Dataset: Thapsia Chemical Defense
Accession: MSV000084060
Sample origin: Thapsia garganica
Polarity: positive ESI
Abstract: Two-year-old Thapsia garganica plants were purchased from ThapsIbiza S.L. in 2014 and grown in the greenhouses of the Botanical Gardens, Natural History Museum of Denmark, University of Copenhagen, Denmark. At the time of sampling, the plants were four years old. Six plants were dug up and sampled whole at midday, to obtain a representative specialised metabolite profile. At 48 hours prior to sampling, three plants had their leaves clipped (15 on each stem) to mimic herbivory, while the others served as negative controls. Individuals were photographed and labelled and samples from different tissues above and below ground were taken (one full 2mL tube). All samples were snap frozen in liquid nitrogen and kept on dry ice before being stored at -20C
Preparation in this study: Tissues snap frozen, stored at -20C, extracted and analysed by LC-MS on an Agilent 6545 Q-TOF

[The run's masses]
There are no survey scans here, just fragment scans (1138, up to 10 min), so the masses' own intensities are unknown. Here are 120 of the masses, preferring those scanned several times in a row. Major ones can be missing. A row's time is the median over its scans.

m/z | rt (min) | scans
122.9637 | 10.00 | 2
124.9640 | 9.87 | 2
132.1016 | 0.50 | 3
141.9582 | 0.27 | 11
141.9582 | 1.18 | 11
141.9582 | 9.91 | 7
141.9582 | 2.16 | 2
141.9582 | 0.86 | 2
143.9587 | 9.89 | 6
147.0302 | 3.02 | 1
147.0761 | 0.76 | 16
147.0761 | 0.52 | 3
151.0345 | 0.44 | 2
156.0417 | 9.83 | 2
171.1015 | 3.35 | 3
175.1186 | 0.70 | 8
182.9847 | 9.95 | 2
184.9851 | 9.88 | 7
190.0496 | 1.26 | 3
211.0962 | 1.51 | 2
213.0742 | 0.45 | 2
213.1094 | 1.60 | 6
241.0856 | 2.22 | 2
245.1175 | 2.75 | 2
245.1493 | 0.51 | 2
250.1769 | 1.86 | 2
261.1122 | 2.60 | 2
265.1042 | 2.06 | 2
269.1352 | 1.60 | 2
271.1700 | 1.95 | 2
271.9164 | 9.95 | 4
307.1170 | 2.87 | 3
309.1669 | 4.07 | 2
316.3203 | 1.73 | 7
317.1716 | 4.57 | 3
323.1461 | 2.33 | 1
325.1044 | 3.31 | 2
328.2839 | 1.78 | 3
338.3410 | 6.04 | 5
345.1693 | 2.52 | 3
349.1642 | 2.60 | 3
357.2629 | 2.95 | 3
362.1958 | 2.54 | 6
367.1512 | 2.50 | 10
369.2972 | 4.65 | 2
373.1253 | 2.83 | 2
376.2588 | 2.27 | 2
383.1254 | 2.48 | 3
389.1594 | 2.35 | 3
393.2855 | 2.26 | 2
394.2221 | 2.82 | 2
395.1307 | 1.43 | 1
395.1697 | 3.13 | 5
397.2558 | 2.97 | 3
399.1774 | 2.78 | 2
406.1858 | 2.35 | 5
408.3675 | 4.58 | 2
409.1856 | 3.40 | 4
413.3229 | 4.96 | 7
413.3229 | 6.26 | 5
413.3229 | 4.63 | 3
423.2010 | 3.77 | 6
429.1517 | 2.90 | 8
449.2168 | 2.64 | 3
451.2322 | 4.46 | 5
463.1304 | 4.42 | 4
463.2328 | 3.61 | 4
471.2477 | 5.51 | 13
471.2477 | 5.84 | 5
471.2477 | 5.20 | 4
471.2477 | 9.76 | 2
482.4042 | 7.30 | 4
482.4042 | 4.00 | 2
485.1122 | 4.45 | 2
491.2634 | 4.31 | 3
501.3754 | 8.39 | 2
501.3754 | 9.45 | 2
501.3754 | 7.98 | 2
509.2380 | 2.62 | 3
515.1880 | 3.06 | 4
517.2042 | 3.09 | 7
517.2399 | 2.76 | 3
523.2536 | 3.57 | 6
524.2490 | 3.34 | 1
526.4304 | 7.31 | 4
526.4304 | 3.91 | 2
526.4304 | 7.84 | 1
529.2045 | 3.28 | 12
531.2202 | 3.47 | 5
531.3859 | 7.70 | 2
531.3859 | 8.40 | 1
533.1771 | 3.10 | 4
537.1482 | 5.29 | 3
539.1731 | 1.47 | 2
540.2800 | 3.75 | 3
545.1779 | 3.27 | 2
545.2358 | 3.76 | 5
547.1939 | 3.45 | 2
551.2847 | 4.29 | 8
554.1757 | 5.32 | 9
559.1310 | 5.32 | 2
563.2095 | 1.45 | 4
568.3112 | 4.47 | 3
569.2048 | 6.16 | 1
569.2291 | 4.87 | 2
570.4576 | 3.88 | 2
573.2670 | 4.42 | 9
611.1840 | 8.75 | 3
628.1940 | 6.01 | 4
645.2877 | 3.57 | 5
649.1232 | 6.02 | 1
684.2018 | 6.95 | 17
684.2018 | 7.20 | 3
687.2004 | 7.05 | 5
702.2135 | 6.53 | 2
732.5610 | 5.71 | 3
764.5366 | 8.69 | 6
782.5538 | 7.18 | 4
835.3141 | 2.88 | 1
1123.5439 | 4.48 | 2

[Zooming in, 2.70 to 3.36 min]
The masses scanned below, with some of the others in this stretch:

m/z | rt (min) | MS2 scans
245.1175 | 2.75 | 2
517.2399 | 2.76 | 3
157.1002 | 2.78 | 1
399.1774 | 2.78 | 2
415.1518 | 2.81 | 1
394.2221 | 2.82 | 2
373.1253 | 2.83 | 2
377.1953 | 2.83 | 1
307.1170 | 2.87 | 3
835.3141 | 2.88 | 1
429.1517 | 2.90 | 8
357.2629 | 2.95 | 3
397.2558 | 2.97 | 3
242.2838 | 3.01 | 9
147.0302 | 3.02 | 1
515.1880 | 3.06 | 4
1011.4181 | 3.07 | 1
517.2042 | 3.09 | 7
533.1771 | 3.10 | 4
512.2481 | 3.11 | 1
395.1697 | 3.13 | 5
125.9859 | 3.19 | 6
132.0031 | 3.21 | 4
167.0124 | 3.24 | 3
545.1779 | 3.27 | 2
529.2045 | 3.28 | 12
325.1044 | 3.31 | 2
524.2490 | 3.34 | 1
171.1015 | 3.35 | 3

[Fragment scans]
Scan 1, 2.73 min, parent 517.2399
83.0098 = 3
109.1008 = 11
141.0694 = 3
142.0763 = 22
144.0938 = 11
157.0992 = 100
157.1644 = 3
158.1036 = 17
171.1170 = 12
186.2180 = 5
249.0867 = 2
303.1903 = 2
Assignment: Ion C26H38NaO9+, likely [M+Na]+ of C26H38O9; structure open. This ion alone may not settle the call.
Annotated peaks: m/z 109.1008 C8H13+; m/z 142.0763 C11H10+•; m/z 144.0938 C11H12+•; m/z 171.1170 C13H15+

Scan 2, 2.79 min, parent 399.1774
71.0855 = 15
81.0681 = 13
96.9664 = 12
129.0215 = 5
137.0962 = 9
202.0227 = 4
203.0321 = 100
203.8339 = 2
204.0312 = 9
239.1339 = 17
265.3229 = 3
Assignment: Ion C21H28NaO6+, likely [M+Na]+ of C21H28O6; structure open. This scan alone may not settle the call.
Annotated peaks: m/z 71.0855 C5H11+; m/z 137.0962 C9H13O+

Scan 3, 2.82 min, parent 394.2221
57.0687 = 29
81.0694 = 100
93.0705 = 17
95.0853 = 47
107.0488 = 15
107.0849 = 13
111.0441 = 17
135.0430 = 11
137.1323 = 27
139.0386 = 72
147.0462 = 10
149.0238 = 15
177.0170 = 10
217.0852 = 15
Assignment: Comes out with scan 2, and the two masses fit one molecule, C21H28O6, as [M+Na]+ there and [M+NH4]+ here. The ion is then C21H32NO6+.
Annotated peaks: m/z 57.0687 C4H9+; m/z 81.0694 C6H9+; m/z 93.0705 C7H9+; m/z 95.0853 C7H11+; m/z 107.0488 C7H7O+; m/z 107.0849 C8H11+; m/z 111.0441 C6H7O2+; m/z 135.0430 C8H7O2+; m/z 137.1323 C10H17+; m/z 139.0386 C7H7O3+; m/z 149.0238 C8H5O3+; m/z 177.0170 C9H5O4+; m/z 217.0852 C13H13O3+

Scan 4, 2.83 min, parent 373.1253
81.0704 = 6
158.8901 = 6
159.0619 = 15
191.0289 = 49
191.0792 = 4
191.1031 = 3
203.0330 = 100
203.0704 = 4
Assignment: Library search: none. No formula scored well. Fragments with one fitting formula: 81.0704 C6H9+.

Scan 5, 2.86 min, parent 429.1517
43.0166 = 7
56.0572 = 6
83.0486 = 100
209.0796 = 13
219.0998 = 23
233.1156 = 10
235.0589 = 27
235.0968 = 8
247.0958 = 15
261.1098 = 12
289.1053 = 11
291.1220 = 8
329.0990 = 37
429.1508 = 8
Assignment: Ion C21H26NaO8+, likely [M+Na]+ of C21H26O8; structure open.
Annotated peaks: m/z 43.0166 C2H3O+; m/z 83.0486 C5H7O+; m/z 209.0796 C11H13O4+; m/z 235.0589 C12H11O5+; m/z 235.0968 C13H15O4+; m/z 247.0958 C14H15O4+; m/z 291.1220 C16H19O5+; m/z 429.1508 C21H26NaO8+ (precursor)

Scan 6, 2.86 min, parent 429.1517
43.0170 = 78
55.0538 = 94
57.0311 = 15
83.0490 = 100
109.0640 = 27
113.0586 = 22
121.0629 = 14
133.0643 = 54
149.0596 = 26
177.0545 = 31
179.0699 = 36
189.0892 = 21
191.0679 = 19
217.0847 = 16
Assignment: Ion C21H26NaO8+, likely [M+Na]+ of C21H26O8; structure open. This scan alone may not settle the call.
Annotated peaks: m/z 43.0170 C2H3O+; m/z 55.0538 C4H7+; m/z 83.0490 C5H7O+; m/z 109.0640 C7H9O+; m/z 113.0586 C6H9O2+; m/z 121.0629 C6H10NaO+; m/z 133.0643 C9H9O+; m/z 149.0596 C9H9O2+; m/z 177.0545 C10H9O3+; m/z 179.0699 C10H11O3+; m/z 191.0679 C9H12NaO3+; m/z 217.0847 C13H13O3+

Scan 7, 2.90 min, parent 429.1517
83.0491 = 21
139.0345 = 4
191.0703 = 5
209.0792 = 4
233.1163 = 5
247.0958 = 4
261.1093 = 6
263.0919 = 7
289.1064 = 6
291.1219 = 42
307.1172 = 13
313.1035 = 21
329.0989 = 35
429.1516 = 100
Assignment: Ion C21H26NaO8+, likely [M+Na]+ of C21H26O8; structure open.
Annotated peaks: m/z 83.0491 C5H7O+; m/z 191.0703 C11H11O3+; m/z 233.1163 C14H17O3+; m/z 247.0958 C14H15O4+; m/z 261.1093 C13H18NaO4+; m/z 263.0919 C14H15O5+; m/z 289.1064 C16H17O5+; m/z 291.1219 C16H19O5+; m/z 307.1172 C16H19O6+; m/z 313.1035 C16H18NaO5+; m/z 429.1516 C21H26NaO8+ (precursor)

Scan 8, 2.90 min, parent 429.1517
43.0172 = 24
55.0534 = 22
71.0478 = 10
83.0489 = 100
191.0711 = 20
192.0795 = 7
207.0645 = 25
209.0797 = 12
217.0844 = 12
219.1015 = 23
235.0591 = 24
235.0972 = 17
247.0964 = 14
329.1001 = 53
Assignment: Ion C21H26NaO8+, likely [M+Na]+ of C21H26O8; structure open.
Annotated peaks: m/z 43.0172 C2H3O+; m/z 55.0534 C4H7+; m/z 71.0478 C4H7O+; m/z 83.0489 C5H7O+; m/z 191.0711 C11H11O3+; m/z 207.0645 C11H11O4+; m/z 209.0797 C11H13O4+; m/z 219.1015 C13H15O3+; m/z 235.0591 C12H11O5+; m/z 235.0972 C13H15O4+; m/z 247.0964 C14H15O4+

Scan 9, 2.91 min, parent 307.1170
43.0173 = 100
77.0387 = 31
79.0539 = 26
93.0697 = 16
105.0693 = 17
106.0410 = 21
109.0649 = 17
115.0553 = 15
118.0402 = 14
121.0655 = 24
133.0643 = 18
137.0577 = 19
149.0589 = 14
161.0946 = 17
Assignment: Ion C16H19O6+, likely [M+H]+ of C16H18O6; structure open. This scan alone may not settle the call.
Annotated peaks: m/z 43.0173 C2H3O+; m/z 77.0387 C6H5+; m/z 79.0539 C6H7+; m/z 93.0697 C7H9+; m/z 105.0693 C8H9+; m/z 106.0410 C7H6O+•; m/z 109.0649 C7H9O+; m/z 118.0402 C8H6O+•; m/z 121.0655 C8H9O+; m/z 133.0643 C9H9O+; m/z 149.0589 C9H9O2+; m/z 161.0946 C11H13O+

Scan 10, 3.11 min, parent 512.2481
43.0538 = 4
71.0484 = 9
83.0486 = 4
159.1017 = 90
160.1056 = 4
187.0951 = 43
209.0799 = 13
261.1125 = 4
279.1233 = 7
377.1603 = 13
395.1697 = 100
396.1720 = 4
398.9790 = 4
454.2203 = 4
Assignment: Ion C25H38NO10+, likely [M+NH4]+ of C25H34O10; structure open.
Annotated peaks: m/z 43.0538 C3H7+; m/z 71.0484 C4H7O+; m/z 83.0486 C5H7O+; m/z 159.1017 C8H15O3+; m/z 187.0951 C9H15O4+; m/z 209.0799 C11H13O4+; m/z 261.1125 C15H17O4+; m/z 279.1233 C15H19O5+; m/z 377.1603 C20H25O7+; m/z 395.1697 C20H27O8+
Structure candidates for C25H34O10 [M+NH4]+, most likely first: 14% CC=C(C)C(=O)OC(c1cc(OC)c2c(c1)OCO2)C(C)OC(=O)C(C)(O)C(C)OC(=O)CCC; 86% something else

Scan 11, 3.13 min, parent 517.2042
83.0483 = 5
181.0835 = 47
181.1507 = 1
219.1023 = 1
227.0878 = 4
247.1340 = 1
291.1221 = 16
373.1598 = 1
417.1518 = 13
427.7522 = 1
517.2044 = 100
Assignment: Appears at about the same time as scan 10, and together they fit one molecule, C25H34O10, as [M+NH4]+ there and [M+Na]+ here. So this ion is probably C25H34NaO10+.
Annotated peaks: m/z 83.0483 C5H7O+; m/z 181.0835 C8H14NaO3+; m/z 227.0878 C9H16NaO5+; m/z 291.1221 C16H19O5+; m/z 517.2044 C25H34NaO10+ (precursor)
Structure candidates for C25H34O10 [M+Na]+, most likely first: 48% CC=C(C)C(=O)OC(c1cc(OC)c2c(c1)OCO2)C(C)OC(=O)C(C)(O)C(C)OC(=O)CCC; 9% CC=C(C)C(=O)OC(c1cc(OC)c2c(c1)OCO2)C(C)OC(=O)C(O)C(C)OC(=O)CC(C)C; 3% COc1cc(C(OC(=O)C=C(C)C)C(C)OC(=O)C(O)C(C)OC(=O)CC(C)C)cc2c1OCO2; 40% something else

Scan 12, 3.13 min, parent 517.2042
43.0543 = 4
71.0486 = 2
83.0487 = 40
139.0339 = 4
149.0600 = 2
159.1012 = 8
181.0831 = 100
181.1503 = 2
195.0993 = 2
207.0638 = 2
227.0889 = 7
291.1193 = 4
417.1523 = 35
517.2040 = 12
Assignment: Elutes with scan 10, and together they fit one molecule, C25H34O10, as [M+NH4]+ there and [M+Na]+ here. So this ion is probably C25H34NaO10+.
Annotated peaks: m/z 43.0543 C3H7+; m/z 83.0487 C5H7O+; m/z 159.1012 C8H15O3+; m/z 181.0831 C8H14NaO3+; m/z 227.0889 C9H16NaO5+; m/z 291.1193 C14H20NaO5+; m/z 517.2040 C25H34NaO10+ (precursor)
Structure candidates for C25H34O10 [M+Na]+, most likely first: 48% CC=C(C)C(=O)OC(c1cc(OC)c2c(c1)OCO2)C(C)OC(=O)C(C)(O)C(C)OC(=O)CCC; 9% CC=C(C)C(=O)OC(c1cc(OC)c2c(c1)OCO2)C(C)OC(=O)C(O)C(C)OC(=O)CC(C)C; 3% COc1cc(C(OC(=O)C=C(C)C)C(C)OC(=O)C(O)C(C)OC(=O)CC(C)C)cc2c1OCO2; 40% something else

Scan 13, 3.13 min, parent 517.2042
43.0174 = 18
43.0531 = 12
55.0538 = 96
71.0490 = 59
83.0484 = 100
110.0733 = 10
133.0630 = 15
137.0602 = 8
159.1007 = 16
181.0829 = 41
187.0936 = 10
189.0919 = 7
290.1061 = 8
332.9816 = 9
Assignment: Comes out with scan 10, and together they fit one molecule, C25H34O10, as [M+NH4]+ there and [M+Na]+ here. Tentatively CC=C(C)C(=O)OC(c1cc(OC)c2c(c1)OCO2)C(C)OC(=O)C(C)(O)C(C)OC(=O)CCC (C25H34O10, [M+Na]+).
Annotated peaks: m/z 43.0174 C2H3O+; m/z 43.0531 C3H7+; m/z 55.0538 C4H7+; m/z 71.0490 C4H7O+; m/z 83.0484 C5H7O+; m/z 133.0630 C7H10NaO+; m/z 137.0602 C8H9O2+; m/z 159.1007 C8H15O3+; m/z 181.0829 C8H14NaO3+; m/z 187.0936 C7H16NaO4+
Structure candidates for C25H34O10 [M+Na]+, most likely first: 56% CC=C(C)C(=O)OC(c1cc(OC)c2c(c1)OCO2)C(C)OC(=O)C(C)(O)C(C)OC(=O)CCC; 44% something else

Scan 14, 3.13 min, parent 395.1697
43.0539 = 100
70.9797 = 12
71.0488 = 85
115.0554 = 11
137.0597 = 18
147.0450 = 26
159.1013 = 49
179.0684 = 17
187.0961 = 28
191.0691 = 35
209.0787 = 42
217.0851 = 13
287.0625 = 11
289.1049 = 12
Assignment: Best ion formula, uncertain: C20H27O8+.
Annotated peaks: m/z 43.0539 C3H7+; m/z 71.0488 C4H7O+; m/z 137.0597 C8H9O2+; m/z 159.1013 C8H15O3+; m/z 187.0961 C9H15O4+; m/z 191.0691 C11H11O3+; m/z 209.0787 C11H13O4+; m/z 217.0851 C13H13O3+; m/z 289.1049 C16H17O5+
Structure candidates for C20H28O9 [M+H-H2O]+, most likely first: 18% CCCC(=O)OC(C)C(C)(O)C(=O)OC(C)C(O)c1cc(OC)c2c(c1)OCO2; 82% something else

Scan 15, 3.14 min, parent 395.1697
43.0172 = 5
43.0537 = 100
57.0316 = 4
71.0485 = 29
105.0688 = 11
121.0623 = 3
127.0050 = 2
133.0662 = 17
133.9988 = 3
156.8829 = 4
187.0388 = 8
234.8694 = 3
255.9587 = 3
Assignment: Ion C20H27O8+, likely [M+H]+ of C20H26O8; structure open. This scan alone may not settle the call.
Annotated peaks: m/z 43.0172 C2H3O+; m/z 43.0537 C3H7+; m/z 71.0485 C4H7O+; m/z 105.0688 C8H9+; m/z 187.0388 C11H7O3+

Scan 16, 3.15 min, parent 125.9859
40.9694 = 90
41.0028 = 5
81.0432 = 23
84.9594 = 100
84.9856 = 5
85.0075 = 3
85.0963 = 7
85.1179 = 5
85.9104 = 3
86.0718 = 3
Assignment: Reads as inorganic or metal-containing ion. This scan alone may not settle the call.

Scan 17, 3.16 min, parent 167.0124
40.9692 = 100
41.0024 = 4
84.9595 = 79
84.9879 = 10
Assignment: Reads as inorganic or metal-containing ion.

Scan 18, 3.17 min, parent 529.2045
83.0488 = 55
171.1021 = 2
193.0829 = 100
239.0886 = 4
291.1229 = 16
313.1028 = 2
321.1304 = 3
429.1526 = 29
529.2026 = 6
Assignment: Likely Neohelmanthicin A, CC=C(C)C(=O)OC(c1cc(OC)c2c(c1)OCO2)C(C)OC(=O)C(C)(O)C(C)OC(=O)C(C)=CC (C26H34O10, [M+Na]+). Likely class: Benzodioxoles.
Annotated peaks: m/z 83.0488 C5H7O+; m/z 193.0829 C9H14NaO3+; m/z 239.0886 C10H16NaO5+; m/z 291.1229 C16H19O5+; m/z 529.2026 C26H34NaO10+ (precursor)
Structure candidates for C26H34O10 [M+Na]+, most likely first: 73% Neohelmanthicin A, CC=C(C)C(=O)OC(c1cc(OC)c2c(c1)OCO2)C(C)OC(=O)C(C)(O)C(C)OC(=O)C(C)=CC; 3% CC=C(C)C(=O)OC(c1cc(OC)c2c(c1)OCO2)C(C)OC(=O)C(C)(OC(=O)C(C)=CC)C(C)O; 24% something else

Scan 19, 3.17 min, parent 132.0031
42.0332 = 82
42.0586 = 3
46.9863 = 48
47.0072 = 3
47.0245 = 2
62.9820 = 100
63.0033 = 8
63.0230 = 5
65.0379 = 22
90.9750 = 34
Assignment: Reads as inorganic or metal-containing ion.

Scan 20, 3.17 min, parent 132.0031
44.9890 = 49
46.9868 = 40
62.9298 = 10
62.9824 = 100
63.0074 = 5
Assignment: Reads as inorganic or metal-containing ion.

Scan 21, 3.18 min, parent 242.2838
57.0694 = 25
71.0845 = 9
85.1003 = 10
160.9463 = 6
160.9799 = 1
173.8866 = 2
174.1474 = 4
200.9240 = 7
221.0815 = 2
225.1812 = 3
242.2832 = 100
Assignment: Ion formula C16H36N+; adduct and structure open. This scan alone may not settle the call.
Annotated peaks: m/z 57.0694 C4H9+; m/z 71.0845 C5H11+; m/z 85.1003 C6H13+; m/z 242.2832 C16H36N+ (precursor)

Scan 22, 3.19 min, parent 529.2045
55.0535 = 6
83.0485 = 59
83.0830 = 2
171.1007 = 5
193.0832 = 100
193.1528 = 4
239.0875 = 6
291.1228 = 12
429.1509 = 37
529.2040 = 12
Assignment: Likely Neohelmanthicin A, CC=C(C)C(=O)OC(c1cc(OC)c2c(c1)OCO2)C(C)OC(=O)C(C)(O)C(C)OC(=O)C(C)=CC (C26H34O10, [M+Na]+).
Annotated peaks: m/z 55.0535 C4H7+; m/z 83.0485 C5H7O+; m/z 171.1007 C9H15O3+; m/z 193.0832 C9H14NaO3+; m/z 239.0875 C10H16NaO5+; m/z 291.1228 C16H19O5+; m/z 529.2040 C26H34NaO10+ (precursor)
Structure candidates for C26H34O10 [M+Na]+, most likely first: 73% Neohelmanthicin A, CC=C(C)C(=O)OC(c1cc(OC)c2c(c1)OCO2)C(C)OC(=O)C(C)(O)C(C)OC(=O)C(C)=CC; 3% CC=C(C)C(=O)OC(c1cc(OC)c2c(c1)OCO2)C(C)OC(=O)C(C)(OC(=O)C(C)=CC)C(C)O; 24% something else

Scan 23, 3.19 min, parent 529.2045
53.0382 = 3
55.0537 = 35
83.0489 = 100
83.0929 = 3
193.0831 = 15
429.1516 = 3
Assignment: Tentatively Neohelmanthicin A, CC=C(C)C(=O)OC(c1cc(OC)c2c(c1)OCO2)C(C)OC(=O)C(C)(O)C(C)OC(=O)C(C)=CC (C26H34O10, [M+Na]+).
Annotated peaks: m/z 55.0537 C4H7+; m/z 83.0489 C5H7O+; m/z 193.0831 C9H14NaO3+
Structure candidates for C26H34O10 [M+Na]+, most likely first: 59% Neohelmanthicin A, CC=C(C)C(=O)OC(c1cc(OC)c2c(c1)OCO2)C(C)OC(=O)C(C)(O)C(C)OC(=O)C(C)=CC; 41% something else

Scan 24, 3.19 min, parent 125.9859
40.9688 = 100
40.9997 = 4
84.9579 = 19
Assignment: Reads as inorganic or metal-containing ion. This scan alone may not settle the call.

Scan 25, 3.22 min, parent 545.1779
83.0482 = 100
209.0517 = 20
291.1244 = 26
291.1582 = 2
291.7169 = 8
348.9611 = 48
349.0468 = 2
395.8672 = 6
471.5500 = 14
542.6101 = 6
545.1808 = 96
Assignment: Comes out with scan 18, and together they fit one molecule, C26H34O10, as [M+Na]+ there and [M+K]+ here. So this ion is probably C26H34KO10+.

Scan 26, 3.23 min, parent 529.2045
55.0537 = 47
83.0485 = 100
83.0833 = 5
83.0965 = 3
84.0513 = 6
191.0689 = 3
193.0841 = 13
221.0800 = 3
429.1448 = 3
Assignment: Tentatively Neohelmanthicin A, CC=C(C)C(=O)OC(c1cc(OC)c2c(c1)OCO2)C(C)OC(=O)C(C)(O)C(C)OC(=O)C(C)=CC (C26H34O10, [M+Na]+).
Annotated peaks: m/z 55.0537 C4H7+; m/z 83.0485 C5H7O+
Structure candidates for C26H34O10 [M+Na]+, most likely first: 59% Neohelmanthicin A, CC=C(C)C(=O)OC(c1cc(OC)c2c(c1)OCO2)C(C)OC(=O)C(C)(O)C(C)OC(=O)C(C)=CC; 41% something else

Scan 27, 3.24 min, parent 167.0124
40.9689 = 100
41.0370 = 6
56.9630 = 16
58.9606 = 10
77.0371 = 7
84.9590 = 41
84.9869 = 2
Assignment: Reads as inorganic or metal-containing ion.

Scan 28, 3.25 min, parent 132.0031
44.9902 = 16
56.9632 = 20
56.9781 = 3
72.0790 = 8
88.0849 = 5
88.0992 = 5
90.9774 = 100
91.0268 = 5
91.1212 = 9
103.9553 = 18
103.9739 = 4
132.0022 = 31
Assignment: Probably not a sample metabolite as such: salt cluster ion, C3H4NO2Na2+. This scan alone may not settle the call.

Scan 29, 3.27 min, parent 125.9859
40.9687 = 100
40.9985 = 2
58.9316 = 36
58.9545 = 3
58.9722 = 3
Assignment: Reads as inorganic or metal-containing ion. This scan alone may not settle the call.

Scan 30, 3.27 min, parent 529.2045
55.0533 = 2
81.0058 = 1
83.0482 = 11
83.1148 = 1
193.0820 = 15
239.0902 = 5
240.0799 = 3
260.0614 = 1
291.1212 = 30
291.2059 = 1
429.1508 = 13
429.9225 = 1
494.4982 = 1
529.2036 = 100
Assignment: Tentatively Neohelmanthicin A, CC=C(C)C(=O)OC(c1cc(OC)c2c(c1)OCO2)C(C)OC(=O)C(C)(O)C(C)OC(=O)C(C)=CC (C26H34O10, [M+Na]+).
Annotated peaks: m/z 55.0533 C4H7+; m/z 83.0482 C5H7O+; m/z 193.0820 C9H14NaO3+; m/z 239.0902 C12H15O5+; m/z 529.2036 C26H34NaO10+ (precursor)
Structure candidates for C26H34O10 [M+Na]+, most likely first: 70% Neohelmanthicin A, CC=C(C)C(=O)OC(c1cc(OC)c2c(c1)OCO2)C(C)OC(=O)C(C)(O)C(C)OC(=O)C(C)=CC; 3% CC=C(C)C(=O)OC(c1cc(OC)c2c(c1)OCO2)C(C)OC(=O)C(C)(OC(=O)C(C)=CC)C(C)O; 27% something else

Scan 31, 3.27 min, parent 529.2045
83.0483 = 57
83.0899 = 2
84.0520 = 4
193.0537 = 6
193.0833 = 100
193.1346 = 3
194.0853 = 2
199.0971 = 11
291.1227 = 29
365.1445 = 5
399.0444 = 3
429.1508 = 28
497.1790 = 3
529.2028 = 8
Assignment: Likely Neohelmanthicin A, CC=C(C)C(=O)OC(c1cc(OC)c2c(c1)OCO2)C(C)OC(=O)C(C)(O)C(C)OC(=O)C(C)=CC (C26H34O10, [M+Na]+). Likely class: Benzodioxoles.
Annotated peaks: m/z 83.0483 C5H7O+; m/z 193.0833 C9H14NaO3+; m/z 199.0971 C10H15O4+; m/z 291.1227 C16H19O5+; m/z 365.1445 C15H25O10+; m/z 529.2028 C26H34NaO10+ (precursor)
Structure candidates for C26H34O10 [M+Na]+, most likely first: 71% Neohelmanthicin A, CC=C(C)C(=O)OC(c1cc(OC)c2c(c1)OCO2)C(C)OC(=O)C(C)(O)C(C)OC(=O)C(C)=CC; 3% CC=C(C)C(=O)OC(c1cc(OC)c2c(c1)OCO2)C(C)OC(=O)C(C)(OC(=O)C(C)=CC)C(C)O; 26% something else

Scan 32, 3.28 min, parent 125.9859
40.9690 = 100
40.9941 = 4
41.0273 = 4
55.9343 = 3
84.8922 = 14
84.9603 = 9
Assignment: Reads as inorganic or metal-containing ion. This scan alone may not settle the call.

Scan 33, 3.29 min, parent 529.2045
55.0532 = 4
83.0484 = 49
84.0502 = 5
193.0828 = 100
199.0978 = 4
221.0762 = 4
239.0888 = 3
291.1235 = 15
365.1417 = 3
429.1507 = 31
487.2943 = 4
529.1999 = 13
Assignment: Likely Neohelmanthicin A, CC=C(C)C(=O)OC(c1cc(OC)c2c(c1)OCO2)C(C)OC(=O)C(C)(O)C(C)OC(=O)C(C)=CC (C26H34O10, [M+Na]+). Likely class: Benzodioxoles.
Annotated peaks: m/z 83.0484 C5H7O+; m/z 193.0828 C9H14NaO3+; m/z 291.1235 C16H19O5+; m/z 529.1999 C26H34NaO10+ (precursor)
Structure candidates for C26H34O10 [M+Na]+, most likely first: 72% Neohelmanthicin A, CC=C(C)C(=O)OC(c1cc(OC)c2c(c1)OCO2)C(C)OC(=O)C(C)(O)C(C)OC(=O)C(C)=CC; 3% CC=C(C)C(=O)OC(c1cc(OC)c2c(c1)OCO2)C(C)OC(=O)C(C)(OC(=O)C(C)=CC)C(C)O; 25% something else

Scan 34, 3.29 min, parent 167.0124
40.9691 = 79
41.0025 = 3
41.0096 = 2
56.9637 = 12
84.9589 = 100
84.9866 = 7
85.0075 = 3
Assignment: Reads as inorganic or metal-containing ion.

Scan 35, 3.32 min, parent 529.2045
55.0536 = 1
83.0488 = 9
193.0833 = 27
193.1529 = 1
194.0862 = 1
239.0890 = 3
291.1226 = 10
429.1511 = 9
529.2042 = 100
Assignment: Likely Neohelmanthicin A, CC=C(C)C(=O)OC(c1cc(OC)c2c(c1)OCO2)C(C)OC(=O)C(C)(O)C(C)OC(=O)C(C)=CC (C26H34O10, [M+Na]+). Likely class: Benzodioxoles.
Annotated peaks: m/z 55.0536 C4H7+; m/z 83.0488 C5H7O+; m/z 193.0833 C9H14NaO3+; m/z 291.1226 C16H19O5+; m/z 529.2042 C26H34NaO10+ (precursor)
Structure candidates for C26H34O10 [M+Na]+, most likely first: 73% Neohelmanthicin A, CC=C(C)C(=O)OC(c1cc(OC)c2c(c1)OCO2)C(C)OC(=O)C(C)(O)C(C)OC(=O)C(C)=CC; 3% CC=C(C)C(=O)OC(c1cc(OC)c2c(c1)OCO2)C(C)OC(=O)C(C)(OC(=O)C(C)=CC)C(C)O; 24% something else

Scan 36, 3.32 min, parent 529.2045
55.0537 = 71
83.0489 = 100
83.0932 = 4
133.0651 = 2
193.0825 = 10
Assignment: Tentatively Neohelmanthicin A, CC=C(C)C(=O)OC(c1cc(OC)c2c(c1)OCO2)C(C)OC(=O)C(C)(O)C(C)OC(=O)C(C)=CC (C26H34O10, [M+Na]+).
Annotated peaks: m/z 55.0537 C4H7+; m/z 83.0489 C5H7O+; m/z 193.0825 C9H14NaO3+
Structure candidates for C26H34O10 [M+Na]+, most likely first: 60% Neohelmanthicin A, CC=C(C)C(=O)OC(c1cc(OC)c2c(c1)OCO2)C(C)OC(=O)C(C)(O)C(C)OC(=O)C(C)=CC; 40% something else

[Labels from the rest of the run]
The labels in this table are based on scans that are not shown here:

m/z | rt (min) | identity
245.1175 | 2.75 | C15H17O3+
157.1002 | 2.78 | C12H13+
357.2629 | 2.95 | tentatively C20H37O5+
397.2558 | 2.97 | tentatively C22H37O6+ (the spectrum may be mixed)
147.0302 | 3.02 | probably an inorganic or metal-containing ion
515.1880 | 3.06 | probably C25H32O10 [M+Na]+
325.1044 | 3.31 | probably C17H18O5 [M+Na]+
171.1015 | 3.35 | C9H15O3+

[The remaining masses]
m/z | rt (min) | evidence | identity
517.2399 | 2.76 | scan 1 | probably C26H38O9 [M+Na]+
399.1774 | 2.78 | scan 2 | probably C21H28O6 [M+Na]+
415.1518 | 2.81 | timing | probably [M+K]+ of the molecule that gives 399.1774 (C21H28O6)
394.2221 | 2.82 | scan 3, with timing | probably [M+NH4]+ of the molecule that gives 399.1774 (C21H28O6)
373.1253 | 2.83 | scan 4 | no label
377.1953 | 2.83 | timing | probably [M+H]+ of the molecule that gives 399.1774 (C21H28O6)
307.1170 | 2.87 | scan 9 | probably C16H18O6 [M+H]+
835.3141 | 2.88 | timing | probably [2M+Na]+ of the molecule that gives 429.1517 (C21H26O8)
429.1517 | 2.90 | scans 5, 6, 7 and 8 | probably C21H26O8 [M+Na]+
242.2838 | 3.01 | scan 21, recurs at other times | probably C16H36N+ (perhaps background, or a peak's tail)
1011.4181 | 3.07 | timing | probably [2M+Na]+ of the molecule that gives 517.2042 (C25H34O10)
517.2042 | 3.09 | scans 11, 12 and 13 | tentatively CC=C(C)C(=O)OC(c1cc(OC)c2c(c1)OCO2)C(C)OC(=O)C(C)(O)C(C)OC(=O)CCC, C25H34O10 [M+Na]+
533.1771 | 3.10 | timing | probably [M+K]+ of the molecule that gives 517.2042 (C25H34O10)
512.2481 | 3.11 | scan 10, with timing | probably [M+NH4]+ of the molecule that gives 517.2042 (C25H34O10)
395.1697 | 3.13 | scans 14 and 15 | probably C20H26O8 [M+H]+
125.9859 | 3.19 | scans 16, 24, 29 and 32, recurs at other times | probably an inorganic or metal-containing ion (perhaps background, or a peak's tail)
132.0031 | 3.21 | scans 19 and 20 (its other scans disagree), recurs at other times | probably an inorganic or metal-containing ion (perhaps background, or a peak's tail)
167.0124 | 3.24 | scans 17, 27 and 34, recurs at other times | probably an inorganic or metal-containing ion (perhaps background, or a peak's tail)
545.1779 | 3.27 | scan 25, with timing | probably [M+K]+ of the molecule that gives 529.2045 (likely Neohelmanthicin A)
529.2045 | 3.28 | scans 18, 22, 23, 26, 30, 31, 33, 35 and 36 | likely Neohelmanthicin A, C26H34O10 [M+Na]+
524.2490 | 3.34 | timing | probably [M+NH4]+ of the molecule that gives 529.2045 (likely Neohelmanthicin A)

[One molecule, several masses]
- At 2.78 min, 4 masses probably come from one molecule, C21H28O6: 399.1774 [M+Na]+, 377.1953 [M+H]+, 394.2221 [M+NH4]+ and 415.1518 [M+K]+.
- At 2.90 min, 2 masses probably come from one molecule, C21H26O8: 429.1517 [M+Na]+ and 835.3141 [2M+Na]+.
- At 3.09 min, 4 masses probably come from one molecule, tentatively CC=C(C)C(=O)OC(c1cc(OC)c2c(c1)OCO2)C(C)OC(=O)C(C)(O)C(C)OC(=O)CCC (C25H34O10): 517.2042 [M+Na]+, 512.2481 [M+NH4]+, 533.1771 [M+K]+ and 1011.4181 [2M+Na]+.
- At 3.28 min, 3 masses probably come from one molecule, likely Neohelmanthicin A (C26H34O10): 529.2045 [M+Na]+, 524.2490 [M+NH4]+ and 545.1779 [M+K]+.